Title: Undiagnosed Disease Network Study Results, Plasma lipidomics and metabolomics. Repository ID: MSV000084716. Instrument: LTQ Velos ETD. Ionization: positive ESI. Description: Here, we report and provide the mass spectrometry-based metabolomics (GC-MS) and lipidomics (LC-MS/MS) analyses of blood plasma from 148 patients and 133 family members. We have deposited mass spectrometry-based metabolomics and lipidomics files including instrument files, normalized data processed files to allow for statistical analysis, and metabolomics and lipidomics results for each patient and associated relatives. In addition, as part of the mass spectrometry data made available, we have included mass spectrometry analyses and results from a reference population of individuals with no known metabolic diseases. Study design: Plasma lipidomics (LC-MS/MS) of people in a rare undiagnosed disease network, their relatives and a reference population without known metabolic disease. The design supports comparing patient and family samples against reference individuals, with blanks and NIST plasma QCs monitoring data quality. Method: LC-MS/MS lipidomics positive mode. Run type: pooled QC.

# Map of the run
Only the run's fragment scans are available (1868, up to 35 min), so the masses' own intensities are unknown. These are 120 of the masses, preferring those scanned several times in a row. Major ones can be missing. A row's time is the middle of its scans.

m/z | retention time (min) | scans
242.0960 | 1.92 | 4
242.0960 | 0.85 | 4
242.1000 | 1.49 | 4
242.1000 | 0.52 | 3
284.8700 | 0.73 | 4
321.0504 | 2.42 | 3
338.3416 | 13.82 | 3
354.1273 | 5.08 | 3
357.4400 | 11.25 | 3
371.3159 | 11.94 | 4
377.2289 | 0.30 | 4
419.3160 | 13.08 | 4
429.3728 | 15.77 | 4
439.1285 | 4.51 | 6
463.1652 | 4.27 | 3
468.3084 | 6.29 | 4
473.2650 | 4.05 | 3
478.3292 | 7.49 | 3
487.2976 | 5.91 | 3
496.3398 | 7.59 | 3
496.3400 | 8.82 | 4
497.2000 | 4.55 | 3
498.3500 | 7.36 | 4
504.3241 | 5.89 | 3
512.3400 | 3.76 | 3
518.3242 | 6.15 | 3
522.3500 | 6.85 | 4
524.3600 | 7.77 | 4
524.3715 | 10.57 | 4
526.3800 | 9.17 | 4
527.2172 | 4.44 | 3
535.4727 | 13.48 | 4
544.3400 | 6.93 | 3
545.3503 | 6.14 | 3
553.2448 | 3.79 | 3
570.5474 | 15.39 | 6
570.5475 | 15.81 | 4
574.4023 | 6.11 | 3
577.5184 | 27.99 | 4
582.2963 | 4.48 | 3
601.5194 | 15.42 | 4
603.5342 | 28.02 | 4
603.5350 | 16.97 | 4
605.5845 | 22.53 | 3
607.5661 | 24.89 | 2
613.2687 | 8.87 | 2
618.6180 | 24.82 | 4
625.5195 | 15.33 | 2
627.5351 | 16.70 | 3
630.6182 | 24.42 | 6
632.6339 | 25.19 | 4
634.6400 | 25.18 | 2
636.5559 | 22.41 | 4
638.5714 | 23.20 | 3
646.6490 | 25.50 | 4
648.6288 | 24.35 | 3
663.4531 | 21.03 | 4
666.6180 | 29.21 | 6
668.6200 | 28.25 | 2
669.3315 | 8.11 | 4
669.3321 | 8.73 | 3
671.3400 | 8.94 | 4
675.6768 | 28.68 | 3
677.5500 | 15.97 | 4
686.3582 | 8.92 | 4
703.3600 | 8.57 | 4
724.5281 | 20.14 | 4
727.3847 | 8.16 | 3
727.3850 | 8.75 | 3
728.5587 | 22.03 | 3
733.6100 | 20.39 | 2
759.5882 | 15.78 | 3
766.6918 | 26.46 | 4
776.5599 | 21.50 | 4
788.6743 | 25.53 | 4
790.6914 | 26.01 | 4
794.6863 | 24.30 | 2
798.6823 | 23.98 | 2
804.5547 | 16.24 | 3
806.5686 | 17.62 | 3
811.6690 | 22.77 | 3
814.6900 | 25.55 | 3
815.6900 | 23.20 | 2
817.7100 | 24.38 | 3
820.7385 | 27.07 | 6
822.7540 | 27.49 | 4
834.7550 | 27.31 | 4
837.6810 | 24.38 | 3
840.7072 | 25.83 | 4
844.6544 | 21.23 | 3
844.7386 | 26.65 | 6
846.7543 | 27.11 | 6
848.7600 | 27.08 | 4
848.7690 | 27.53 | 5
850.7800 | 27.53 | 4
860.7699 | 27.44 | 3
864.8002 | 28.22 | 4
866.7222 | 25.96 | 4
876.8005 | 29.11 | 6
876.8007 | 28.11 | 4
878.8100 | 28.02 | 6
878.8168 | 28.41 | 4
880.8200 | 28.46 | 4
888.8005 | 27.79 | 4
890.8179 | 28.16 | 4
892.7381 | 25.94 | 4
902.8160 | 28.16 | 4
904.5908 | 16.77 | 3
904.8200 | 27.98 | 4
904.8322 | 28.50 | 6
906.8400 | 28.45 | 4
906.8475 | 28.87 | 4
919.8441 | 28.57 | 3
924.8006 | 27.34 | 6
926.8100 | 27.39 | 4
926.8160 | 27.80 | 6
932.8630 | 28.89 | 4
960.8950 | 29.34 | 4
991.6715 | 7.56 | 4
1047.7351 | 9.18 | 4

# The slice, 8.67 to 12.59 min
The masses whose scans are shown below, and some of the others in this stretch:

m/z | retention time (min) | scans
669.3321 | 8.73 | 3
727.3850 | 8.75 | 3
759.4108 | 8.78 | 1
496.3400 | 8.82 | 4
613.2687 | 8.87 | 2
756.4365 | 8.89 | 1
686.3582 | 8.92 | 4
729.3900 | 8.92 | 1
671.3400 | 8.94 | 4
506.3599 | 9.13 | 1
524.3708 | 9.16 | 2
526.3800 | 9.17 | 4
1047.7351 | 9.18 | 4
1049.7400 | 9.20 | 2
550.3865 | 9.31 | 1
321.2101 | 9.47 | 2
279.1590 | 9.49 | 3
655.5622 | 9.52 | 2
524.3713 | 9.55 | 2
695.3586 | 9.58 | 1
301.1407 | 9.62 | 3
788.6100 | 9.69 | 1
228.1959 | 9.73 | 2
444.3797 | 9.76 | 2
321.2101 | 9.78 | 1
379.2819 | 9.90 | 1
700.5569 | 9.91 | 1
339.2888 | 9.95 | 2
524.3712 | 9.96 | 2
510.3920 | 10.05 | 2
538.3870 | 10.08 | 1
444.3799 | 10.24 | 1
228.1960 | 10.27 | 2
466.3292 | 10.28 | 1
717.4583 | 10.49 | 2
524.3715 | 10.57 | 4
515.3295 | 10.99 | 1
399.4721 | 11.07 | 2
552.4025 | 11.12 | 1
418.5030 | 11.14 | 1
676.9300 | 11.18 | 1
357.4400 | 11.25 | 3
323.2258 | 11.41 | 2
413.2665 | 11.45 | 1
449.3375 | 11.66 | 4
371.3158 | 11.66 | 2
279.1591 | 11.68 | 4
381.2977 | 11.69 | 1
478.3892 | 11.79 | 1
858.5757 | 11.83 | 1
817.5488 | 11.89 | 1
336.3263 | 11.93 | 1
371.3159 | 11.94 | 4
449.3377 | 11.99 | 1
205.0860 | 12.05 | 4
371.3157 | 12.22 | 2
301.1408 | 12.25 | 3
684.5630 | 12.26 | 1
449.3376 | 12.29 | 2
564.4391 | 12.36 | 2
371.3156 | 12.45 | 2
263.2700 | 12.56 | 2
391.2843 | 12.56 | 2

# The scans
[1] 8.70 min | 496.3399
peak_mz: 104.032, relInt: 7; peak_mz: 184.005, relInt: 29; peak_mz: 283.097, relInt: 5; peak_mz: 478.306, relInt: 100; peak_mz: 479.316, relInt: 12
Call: Best ion formula, uncertain: C24H51NO7P+. This scan alone may not settle the call. Estimated probability 0.87.

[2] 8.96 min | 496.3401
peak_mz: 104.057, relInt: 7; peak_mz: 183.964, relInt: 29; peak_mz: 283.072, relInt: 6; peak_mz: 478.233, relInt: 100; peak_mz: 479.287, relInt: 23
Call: Best ion formula, uncertain: C24H51NO7P+. Much of the strong signal is not assigned to this ion.

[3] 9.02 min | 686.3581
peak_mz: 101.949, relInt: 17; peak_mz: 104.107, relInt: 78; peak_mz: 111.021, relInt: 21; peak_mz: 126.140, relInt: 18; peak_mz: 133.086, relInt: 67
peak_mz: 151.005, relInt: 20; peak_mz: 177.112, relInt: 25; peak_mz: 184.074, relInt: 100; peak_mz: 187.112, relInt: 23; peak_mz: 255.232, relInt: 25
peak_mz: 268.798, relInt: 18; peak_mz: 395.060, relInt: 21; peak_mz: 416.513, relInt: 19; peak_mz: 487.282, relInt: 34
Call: By mass alone: 133.086 C6H13O3+, 104.107 C5H14NO+. No formula scored well. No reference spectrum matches.

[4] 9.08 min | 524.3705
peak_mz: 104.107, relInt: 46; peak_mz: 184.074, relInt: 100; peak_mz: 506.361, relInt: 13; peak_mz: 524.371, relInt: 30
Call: Level 3: LPC 18:0 | C26H54NO7P | [M+H]+.
Fragment ions: 524.371 = C26H55NO7P+ precursor; 506.361 = C26H53NO6P+ loss of H2O; 184.074 = C5H15NO4P+; 104.107 = C5H14NO+

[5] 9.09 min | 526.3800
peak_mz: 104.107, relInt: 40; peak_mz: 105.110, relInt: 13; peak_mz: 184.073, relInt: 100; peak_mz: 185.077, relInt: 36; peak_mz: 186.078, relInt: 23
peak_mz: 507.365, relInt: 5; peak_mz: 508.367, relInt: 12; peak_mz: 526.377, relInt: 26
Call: Best ion formula, uncertain: C26H55NO7P+. What was isolated is the M+2 isotope of that ion. Estimated probability 0.84.

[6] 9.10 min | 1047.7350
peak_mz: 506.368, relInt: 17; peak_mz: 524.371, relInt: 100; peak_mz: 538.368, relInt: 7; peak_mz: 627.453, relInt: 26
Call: Elutes with scan 4, and the two masses fit one molecule, C26H54NO7P, as [M+H]+ there and [2M+H]+ here. So this ion is probably C52H109N2O14P2+.

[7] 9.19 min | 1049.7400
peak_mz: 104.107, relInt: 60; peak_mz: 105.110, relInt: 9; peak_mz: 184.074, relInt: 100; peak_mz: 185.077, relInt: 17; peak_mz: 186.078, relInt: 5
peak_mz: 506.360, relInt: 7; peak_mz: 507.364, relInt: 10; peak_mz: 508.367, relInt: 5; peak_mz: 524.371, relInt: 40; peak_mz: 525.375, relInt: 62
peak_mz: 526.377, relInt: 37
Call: The ion is C52H109N2O14P2+. What was isolated is the M+2 isotope of that ion. Estimated probability 0.95.

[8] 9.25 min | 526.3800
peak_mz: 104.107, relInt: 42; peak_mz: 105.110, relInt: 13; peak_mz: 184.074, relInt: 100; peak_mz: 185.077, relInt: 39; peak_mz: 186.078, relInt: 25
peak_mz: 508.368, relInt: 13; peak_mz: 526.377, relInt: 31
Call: Best ion formula, uncertain: C26H55NO7P+. What was isolated is the M+2 isotope of that ion. Estimated probability 0.83.

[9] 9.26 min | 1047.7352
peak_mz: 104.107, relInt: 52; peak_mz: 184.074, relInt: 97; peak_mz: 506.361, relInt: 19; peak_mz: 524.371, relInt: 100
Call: Elutes with scan 4, and together they fit one molecule, C26H54NO7P, as [M+H]+ there and [2M+H]+ here. The ion is then C52H109N2O14P2+.
Fragment ions: 506.361 = C26H53NO6P+; 184.074 = C5H15NO4P+; 104.107 = C5H14NO+

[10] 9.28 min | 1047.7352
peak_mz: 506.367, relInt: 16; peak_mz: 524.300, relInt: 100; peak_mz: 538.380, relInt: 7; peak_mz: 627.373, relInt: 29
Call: Comes out with scan 4, and the two masses fit one molecule, C26H54NO7P, as [M+H]+ there and [2M+H]+ here. So this ion is probably C52H109N2O14P2+.

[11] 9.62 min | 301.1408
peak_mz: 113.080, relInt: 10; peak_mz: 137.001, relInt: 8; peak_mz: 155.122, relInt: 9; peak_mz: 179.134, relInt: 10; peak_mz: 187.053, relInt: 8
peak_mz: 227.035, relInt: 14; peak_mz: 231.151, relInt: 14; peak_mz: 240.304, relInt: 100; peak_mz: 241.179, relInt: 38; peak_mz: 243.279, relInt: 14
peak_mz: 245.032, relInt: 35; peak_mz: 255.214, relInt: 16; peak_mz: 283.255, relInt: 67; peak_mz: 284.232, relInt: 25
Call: The ion is C16H22NaO4+. Another ion of the same compound would help confirm this. Much of the strong signal is not assigned to this ion.

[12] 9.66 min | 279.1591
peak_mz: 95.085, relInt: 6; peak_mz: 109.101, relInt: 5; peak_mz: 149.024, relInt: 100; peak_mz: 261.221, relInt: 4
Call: Tentatively Dibutyl phthalate, CCCCOC(=O)c1ccccc1C(=O)OCCCC or a related isomer (C16H22O4, [M+H]+). Estimated probability 0.51. Class: Benzene and substituted derivatives.
Fragment ions: 149.024 = C8H5O3+ loss of C8H18O; 109.101 = C8H13+ loss of C8H10O4; 95.085 = C7H11+ loss of C9H12O4

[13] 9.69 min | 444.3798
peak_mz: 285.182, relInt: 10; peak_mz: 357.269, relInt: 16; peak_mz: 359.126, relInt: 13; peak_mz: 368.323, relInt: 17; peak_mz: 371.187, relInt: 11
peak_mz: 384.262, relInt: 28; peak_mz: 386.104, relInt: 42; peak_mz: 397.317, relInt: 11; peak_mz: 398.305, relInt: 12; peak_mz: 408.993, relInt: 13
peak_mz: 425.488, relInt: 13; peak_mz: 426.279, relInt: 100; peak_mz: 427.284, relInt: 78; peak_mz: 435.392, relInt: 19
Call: Reads as siloxane background ion. This scan alone may not settle the call. Estimated probability 0.93.

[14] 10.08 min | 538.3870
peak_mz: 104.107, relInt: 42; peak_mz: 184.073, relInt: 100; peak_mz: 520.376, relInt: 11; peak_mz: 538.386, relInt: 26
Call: LPC 19:0, C27H56NO7P, [M+H]+; lysophosphatidylcholine by its class-specific fragments.
Fragment ions: 538.386 = C27H57NO7P+ precursor; 520.376 = C27H55NO6P+ loss of H2O; 184.073 = C5H15NO4P+; 104.107 = C5H14NO+

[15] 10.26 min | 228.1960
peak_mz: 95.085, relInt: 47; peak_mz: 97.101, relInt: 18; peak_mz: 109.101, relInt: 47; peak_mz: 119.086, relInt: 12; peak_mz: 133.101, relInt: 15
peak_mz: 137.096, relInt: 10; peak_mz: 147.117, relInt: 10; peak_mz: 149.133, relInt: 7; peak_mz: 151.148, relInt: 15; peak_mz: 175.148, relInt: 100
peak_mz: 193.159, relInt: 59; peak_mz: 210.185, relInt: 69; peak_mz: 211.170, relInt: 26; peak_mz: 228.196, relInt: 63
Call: The ion is C13H26NO2+. Estimated probability 1.00. Class: Fatty Acyls.
Fragment ions: 228.196 = C13H26NO2+ precursor; 211.170 = C13H23O2+ loss of NH3; 210.185 = C13H24NO+ loss of H2O; 193.159 = C13H21O+ loss of H2O + NH3; 175.148 = C13H19+ loss of 2 H2O + NH3; 151.148 = C11H19+ loss of C2H7NO2; 149.133 = C11H17+; 147.117 = C11H15+; 133.101 = C10H13+; 119.086 = C9H11+; 109.101 = C8H13+ loss of C5H13NO2; 97.101 = C7H13+ loss of C6H13NO2; 95.085 = C7H11+ loss of C6H15NO2

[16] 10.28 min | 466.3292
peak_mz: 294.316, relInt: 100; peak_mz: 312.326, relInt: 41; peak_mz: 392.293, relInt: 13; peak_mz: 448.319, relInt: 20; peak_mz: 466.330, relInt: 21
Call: Likely formula C23H48NO6P ([M+H]+, ion C23H49NO6P+). Estimated probability 0.98. Class: Glycerophospholipids.
Fragment ions: 466.330 = C23H49NO6P+ precursor; 448.319 = C23H47NO5P+ loss of H2O; 392.293 = C20H43NO4P+ loss of C3H6O2; 312.326 = C20H42NO+ loss of C3H7O5P; 294.316 = C20H40N+ loss of C3H9O6P

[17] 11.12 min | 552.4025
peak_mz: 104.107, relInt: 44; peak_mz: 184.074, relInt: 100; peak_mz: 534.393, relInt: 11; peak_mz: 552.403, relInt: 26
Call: lysophosphatidylcholine; LPC 20:0; C28H58NO7P; [M+H]+.
Fragment ions: 552.403 = C28H59NO7P+ precursor; 534.393 = C28H57NO6P+ loss of H2O; 184.074 = C5H15NO4P+; 104.107 = C5H14NO+

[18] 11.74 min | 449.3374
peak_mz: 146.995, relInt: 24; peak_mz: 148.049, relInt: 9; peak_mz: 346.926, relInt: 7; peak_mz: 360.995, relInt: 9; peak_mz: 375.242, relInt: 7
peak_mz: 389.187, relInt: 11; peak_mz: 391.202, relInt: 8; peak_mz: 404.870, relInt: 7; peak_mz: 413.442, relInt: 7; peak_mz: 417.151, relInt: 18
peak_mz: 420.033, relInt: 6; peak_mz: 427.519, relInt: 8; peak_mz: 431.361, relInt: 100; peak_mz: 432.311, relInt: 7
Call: Best ion formula, uncertain: C26H45N2O4+. This scan alone may not settle the call. Much of the strong signal is not assigned to this ion.

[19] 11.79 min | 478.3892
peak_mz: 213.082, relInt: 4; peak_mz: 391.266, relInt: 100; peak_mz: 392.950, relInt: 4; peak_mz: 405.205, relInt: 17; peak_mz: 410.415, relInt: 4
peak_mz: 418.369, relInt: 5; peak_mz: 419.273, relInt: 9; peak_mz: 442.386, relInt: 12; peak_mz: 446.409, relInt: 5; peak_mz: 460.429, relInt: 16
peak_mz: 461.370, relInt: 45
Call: Best ion formula, uncertain: C29H52NO4+. This scan alone may not settle the call. Much of the strong signal is not assigned to this ion.

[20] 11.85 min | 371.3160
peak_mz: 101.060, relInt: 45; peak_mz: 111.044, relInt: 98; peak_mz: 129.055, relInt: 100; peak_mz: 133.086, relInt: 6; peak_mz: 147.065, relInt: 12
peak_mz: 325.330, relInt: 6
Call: [M+H]+ of C22H42O4; best candidate, uncertain: Di(2-ethylhexyl) adipate, CCCCC(CC)COC(=O)CCCCC(=O)OCC(CC)CCCC. Estimated probability 0.67. Class: Fatty Acyls.
Fragment ions: 147.065 = C6H11O4+; 129.055 = C6H9O3+; 111.044 = C6H7O2+; 101.060 = C5H9O2+
Candidates for C22H42O4 [M+H]+, with the chance of each: Di(2-ethylhexyl) adipate, CCCCC(CC)COC(=O)CCCCC(=O)OCC(CC)CCCC (0.67); Dioctyl adipate, CCCCCCCCOC(=O)CCCCC(=O)OCCCCCCCC (0.11); none of these (0.22)

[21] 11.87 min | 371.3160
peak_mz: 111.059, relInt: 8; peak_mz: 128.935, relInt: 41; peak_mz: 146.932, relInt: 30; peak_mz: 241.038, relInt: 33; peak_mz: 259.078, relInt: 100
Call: The ion is C22H43O4+. This scan alone may not settle the call. Much of the strong signal is not assigned to this ion.

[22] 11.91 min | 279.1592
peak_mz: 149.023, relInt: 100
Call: Tentatively Dibutyl phthalate, CCCCOC(=O)c1ccccc1C(=O)OCCCC or a related isomer (C16H22O4, [M+H]+). Estimated probability 0.52. Class: Benzene and substituted derivatives.
Fragment ions: 149.023 = C8H5O3+ loss of C8H18O

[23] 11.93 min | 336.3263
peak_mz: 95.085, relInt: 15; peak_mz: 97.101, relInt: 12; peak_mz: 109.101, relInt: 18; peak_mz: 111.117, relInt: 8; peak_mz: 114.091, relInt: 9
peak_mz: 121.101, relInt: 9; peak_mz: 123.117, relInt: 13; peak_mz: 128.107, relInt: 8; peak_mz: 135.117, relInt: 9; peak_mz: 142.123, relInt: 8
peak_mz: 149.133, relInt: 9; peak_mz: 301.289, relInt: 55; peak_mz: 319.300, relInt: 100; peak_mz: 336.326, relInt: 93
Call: The ion is C22H42NO+. Estimated probability 0.99.
Fragment ions: 336.326 = C22H42NO+ precursor; 319.300 = C22H39O+ loss of NH3; 301.289 = C22H37+ loss of H2O + NH3; 149.133 = C11H17+ loss of C11H25NO; 142.123 = C8H16NO+ loss of C14H26; 135.117 = C10H15+; 128.107 = C7H14NO+; 123.117 = C9H15+; 121.101 = C9H13+; 114.091 = C6H12NO+; 111.117 = C8H15+; 109.101 = C8H13+; 97.101 = C7H13+; 95.085 = C7H11+

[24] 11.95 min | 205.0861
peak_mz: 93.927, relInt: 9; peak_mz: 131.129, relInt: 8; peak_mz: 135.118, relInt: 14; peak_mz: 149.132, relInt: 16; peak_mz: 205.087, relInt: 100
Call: Best ion formula, uncertain: C12H13O3+. This scan alone may not settle the call.

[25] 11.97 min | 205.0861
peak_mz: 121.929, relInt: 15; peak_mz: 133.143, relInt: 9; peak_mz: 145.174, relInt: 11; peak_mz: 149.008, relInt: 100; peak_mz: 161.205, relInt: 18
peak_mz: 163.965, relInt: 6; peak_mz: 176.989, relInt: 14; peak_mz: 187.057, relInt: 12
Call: Best ion formula, uncertain: C12H13O3+. This scan alone may not settle the call. Much of the strong signal is not assigned to this ion.

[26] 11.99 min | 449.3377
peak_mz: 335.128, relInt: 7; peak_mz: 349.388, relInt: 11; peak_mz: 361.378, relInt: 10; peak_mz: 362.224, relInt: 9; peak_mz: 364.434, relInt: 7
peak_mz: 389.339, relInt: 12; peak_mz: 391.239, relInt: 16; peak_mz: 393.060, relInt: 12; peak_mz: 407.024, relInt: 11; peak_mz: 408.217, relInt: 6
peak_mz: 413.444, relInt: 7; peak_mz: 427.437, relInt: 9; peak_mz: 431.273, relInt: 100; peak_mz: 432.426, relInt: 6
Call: Best ion formula, uncertain: C26H45N2O4+. This scan alone may not settle the call. Much of the strong signal is not assigned to this ion.

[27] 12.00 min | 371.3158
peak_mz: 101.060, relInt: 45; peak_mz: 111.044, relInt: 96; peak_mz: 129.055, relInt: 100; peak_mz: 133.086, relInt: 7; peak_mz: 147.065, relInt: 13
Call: [M+H]+ of C22H42O4; best candidate, uncertain: Di(2-ethylhexyl) adipate, CCCCC(CC)COC(=O)CCCCC(=O)OCC(CC)CCCC. Estimated probability 0.67. Class: Fatty Acyls.
Fragment ions: 147.065 = C6H11O4+; 129.055 = C6H9O3+; 111.044 = C6H7O2+; 101.060 = C5H9O2+
Candidates for C22H42O4 [M+H]+, with the chance of each: Di(2-ethylhexyl) adipate, CCCCC(CC)COC(=O)CCCCC(=O)OCC(CC)CCCC (0.67); Dioctyl adipate, CCCCCCCCOC(=O)CCCCC(=O)OCCCCCCCC (0.11); none of these (0.22)

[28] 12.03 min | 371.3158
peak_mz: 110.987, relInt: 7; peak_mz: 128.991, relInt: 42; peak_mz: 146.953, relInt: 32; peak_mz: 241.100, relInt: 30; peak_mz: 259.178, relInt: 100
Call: The ion is C22H43O4+. This scan alone may not settle the call. Much of the strong signal is not assigned to this ion.

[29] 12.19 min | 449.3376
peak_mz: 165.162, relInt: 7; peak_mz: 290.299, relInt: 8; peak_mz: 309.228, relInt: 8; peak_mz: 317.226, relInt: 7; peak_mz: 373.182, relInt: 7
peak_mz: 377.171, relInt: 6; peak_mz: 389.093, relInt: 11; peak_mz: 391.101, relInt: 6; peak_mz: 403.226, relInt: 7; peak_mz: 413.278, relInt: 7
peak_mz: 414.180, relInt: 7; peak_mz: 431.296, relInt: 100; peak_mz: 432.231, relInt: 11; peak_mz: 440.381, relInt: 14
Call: Best ion formula, uncertain: C26H45N2O4+. This scan alone may not settle the call. Much of the strong signal is not assigned to this ion.

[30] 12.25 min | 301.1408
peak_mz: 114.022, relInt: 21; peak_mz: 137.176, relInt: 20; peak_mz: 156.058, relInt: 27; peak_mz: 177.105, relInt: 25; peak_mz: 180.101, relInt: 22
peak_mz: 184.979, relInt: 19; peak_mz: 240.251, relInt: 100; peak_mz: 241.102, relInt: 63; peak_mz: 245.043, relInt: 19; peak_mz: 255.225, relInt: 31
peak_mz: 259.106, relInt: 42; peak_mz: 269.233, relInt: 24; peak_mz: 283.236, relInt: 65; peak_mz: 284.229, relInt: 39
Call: The ion is C16H22NaO4+. This scan alone may not settle the call. Much of the strong signal is not assigned to this ion.

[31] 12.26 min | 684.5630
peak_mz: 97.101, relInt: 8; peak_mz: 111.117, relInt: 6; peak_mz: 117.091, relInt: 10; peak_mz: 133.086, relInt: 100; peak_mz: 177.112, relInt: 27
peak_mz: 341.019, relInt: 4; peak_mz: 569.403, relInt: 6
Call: Tentatively CCCCCCCCCCCCCCCCCCOCCOCCOCCOCCOCCOCCOCCOCCOCCO or a related isomer (C36H74O10, [M+NH4]+). Estimated probability 0.62. Class: Organooxygen compounds.
Fragment ions: 117.091 = C6H13O2+; 111.117 = C8H15+; 97.101 = C7H13+

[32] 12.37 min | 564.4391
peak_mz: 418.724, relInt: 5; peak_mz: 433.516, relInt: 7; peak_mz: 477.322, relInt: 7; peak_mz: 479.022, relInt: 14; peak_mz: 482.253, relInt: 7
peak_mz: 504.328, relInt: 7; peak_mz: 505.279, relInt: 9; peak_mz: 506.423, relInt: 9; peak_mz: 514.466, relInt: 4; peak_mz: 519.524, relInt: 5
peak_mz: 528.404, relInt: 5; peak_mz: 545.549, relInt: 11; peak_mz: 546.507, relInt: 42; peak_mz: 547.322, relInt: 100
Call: The ion is C30H63NO6P+. This scan alone may not settle the call. Much of the strong signal is not assigned to this ion.

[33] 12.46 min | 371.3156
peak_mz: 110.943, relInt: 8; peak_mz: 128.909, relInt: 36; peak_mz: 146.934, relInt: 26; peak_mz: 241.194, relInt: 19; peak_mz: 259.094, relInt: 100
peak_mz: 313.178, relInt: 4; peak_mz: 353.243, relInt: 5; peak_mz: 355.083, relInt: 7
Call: The ion is C22H43O4+. This scan alone may not settle the call. Much of the strong signal is not assigned to this ion.

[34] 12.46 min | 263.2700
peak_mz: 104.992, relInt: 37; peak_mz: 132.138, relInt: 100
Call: Best ion formula, uncertain: C14H35N2O2+. This scan alone may not settle the call. Estimated probability 0.71.
Fragment ions: 132.138 = C7H18NO+ loss of C7H17NO

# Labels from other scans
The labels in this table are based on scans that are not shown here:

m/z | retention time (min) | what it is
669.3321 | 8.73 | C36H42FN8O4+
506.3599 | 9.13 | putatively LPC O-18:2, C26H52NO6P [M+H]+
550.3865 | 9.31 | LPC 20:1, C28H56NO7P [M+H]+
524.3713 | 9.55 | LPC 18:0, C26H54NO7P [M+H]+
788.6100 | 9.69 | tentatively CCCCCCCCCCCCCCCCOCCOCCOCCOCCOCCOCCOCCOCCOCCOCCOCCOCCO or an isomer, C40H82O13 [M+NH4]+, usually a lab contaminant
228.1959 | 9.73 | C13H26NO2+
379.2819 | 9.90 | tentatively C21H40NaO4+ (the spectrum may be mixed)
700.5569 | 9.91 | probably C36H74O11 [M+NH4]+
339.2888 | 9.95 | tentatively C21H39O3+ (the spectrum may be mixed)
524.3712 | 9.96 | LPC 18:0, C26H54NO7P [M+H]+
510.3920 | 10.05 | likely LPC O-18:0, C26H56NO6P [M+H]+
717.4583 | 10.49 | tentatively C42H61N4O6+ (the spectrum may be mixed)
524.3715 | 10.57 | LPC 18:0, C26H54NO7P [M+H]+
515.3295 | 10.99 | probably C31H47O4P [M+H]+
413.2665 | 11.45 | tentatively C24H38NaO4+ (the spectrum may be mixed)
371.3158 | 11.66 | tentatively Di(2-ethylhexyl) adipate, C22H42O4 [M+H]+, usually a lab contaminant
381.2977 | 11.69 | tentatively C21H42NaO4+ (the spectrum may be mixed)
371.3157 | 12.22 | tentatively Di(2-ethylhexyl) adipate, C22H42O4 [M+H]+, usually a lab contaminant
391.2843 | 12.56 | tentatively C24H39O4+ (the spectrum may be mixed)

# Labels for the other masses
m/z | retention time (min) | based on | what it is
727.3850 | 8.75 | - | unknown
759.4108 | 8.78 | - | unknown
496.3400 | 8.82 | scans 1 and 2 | tentatively C24H51NO7P+
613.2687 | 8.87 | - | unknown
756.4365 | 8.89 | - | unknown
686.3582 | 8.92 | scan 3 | unknown
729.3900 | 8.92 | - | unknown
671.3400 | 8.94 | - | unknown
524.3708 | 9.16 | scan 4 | LPC 18:0, C26H54NO7P [M+H]+
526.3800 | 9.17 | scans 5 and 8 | perhaps an isotope peak of C26H55NO7P+
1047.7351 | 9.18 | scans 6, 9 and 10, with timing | probably [2M+H]+ of the molecule that gives 524.3708 (LPC 18:0)
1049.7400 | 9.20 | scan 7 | perhaps an isotope peak of C52H109N2O14P2+
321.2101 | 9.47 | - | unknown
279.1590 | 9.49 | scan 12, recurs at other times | tentatively Dibutyl phthalate or an isomer, C16H22O4 [M+H]+, usually a lab contaminant (perhaps background, or a peak's tail)
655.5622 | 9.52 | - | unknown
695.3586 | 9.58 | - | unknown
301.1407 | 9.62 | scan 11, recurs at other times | probably C16H22NaO4+ (the spectrum may be mixed) (perhaps background, or a peak's tail)
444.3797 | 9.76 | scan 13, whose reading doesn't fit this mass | unknown
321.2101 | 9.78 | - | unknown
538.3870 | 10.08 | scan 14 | LPC 19:0, C27H56NO7P [M+H]+
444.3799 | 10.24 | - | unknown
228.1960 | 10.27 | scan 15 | C13H26NO2+
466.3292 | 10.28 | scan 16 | probably C23H48NO6P [M+H]+
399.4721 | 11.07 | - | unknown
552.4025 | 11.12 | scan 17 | LPC 20:0, C28H58NO7P [M+H]+
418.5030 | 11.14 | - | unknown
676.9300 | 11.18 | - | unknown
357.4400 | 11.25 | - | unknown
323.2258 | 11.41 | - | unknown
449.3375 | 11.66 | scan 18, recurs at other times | tentatively C26H45N2O4+ (the spectrum may be mixed) (perhaps background, or a peak's tail)
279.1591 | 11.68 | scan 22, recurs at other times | tentatively Dibutyl phthalate or an isomer, C16H22O4 [M+H]+, usually a lab contaminant (perhaps background, or a peak's tail)
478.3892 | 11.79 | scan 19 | tentatively C29H52NO4+ (the spectrum may be mixed)
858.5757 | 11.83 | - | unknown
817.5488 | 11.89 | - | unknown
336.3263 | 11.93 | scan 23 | C22H42NO+
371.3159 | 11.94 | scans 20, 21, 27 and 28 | tentatively Di(2-ethylhexyl) adipate, C22H42O4 [M+H]+, usually a lab contaminant
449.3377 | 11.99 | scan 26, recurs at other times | tentatively C26H45N2O4+ (the spectrum may be mixed) (perhaps background, or a peak's tail)
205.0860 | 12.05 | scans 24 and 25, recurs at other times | tentatively C12H13O3+ (perhaps background, or a peak's tail)
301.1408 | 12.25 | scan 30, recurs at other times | probably C16H22NaO4+ (the spectrum may be mixed) (perhaps background, or a peak's tail)
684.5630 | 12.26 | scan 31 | tentatively CCCCCCCCCCCCCCCCCCOCCOCCOCCOCCOCCOCCOCCOCCOCCO or an isomer, C36H74O10 [M+NH4]+, usually a lab contaminant
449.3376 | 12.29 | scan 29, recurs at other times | tentatively C26H45N2O4+ (the spectrum may be mixed) (perhaps background, or a peak's tail)
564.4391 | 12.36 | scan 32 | probably C30H63NO6P+ (the spectrum may be mixed)
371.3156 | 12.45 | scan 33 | probably C22H43O4+ (the spectrum may be mixed)
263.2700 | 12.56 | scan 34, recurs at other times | tentatively C14H35N2O2+ (perhaps background, or a peak's tail)

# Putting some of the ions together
- At 9.16 min, 2 masses probably come from one molecule, LPC 18:0 (C26H54NO7P): 524.3708 [M+H]+ and 1047.7351 [2M+H]+.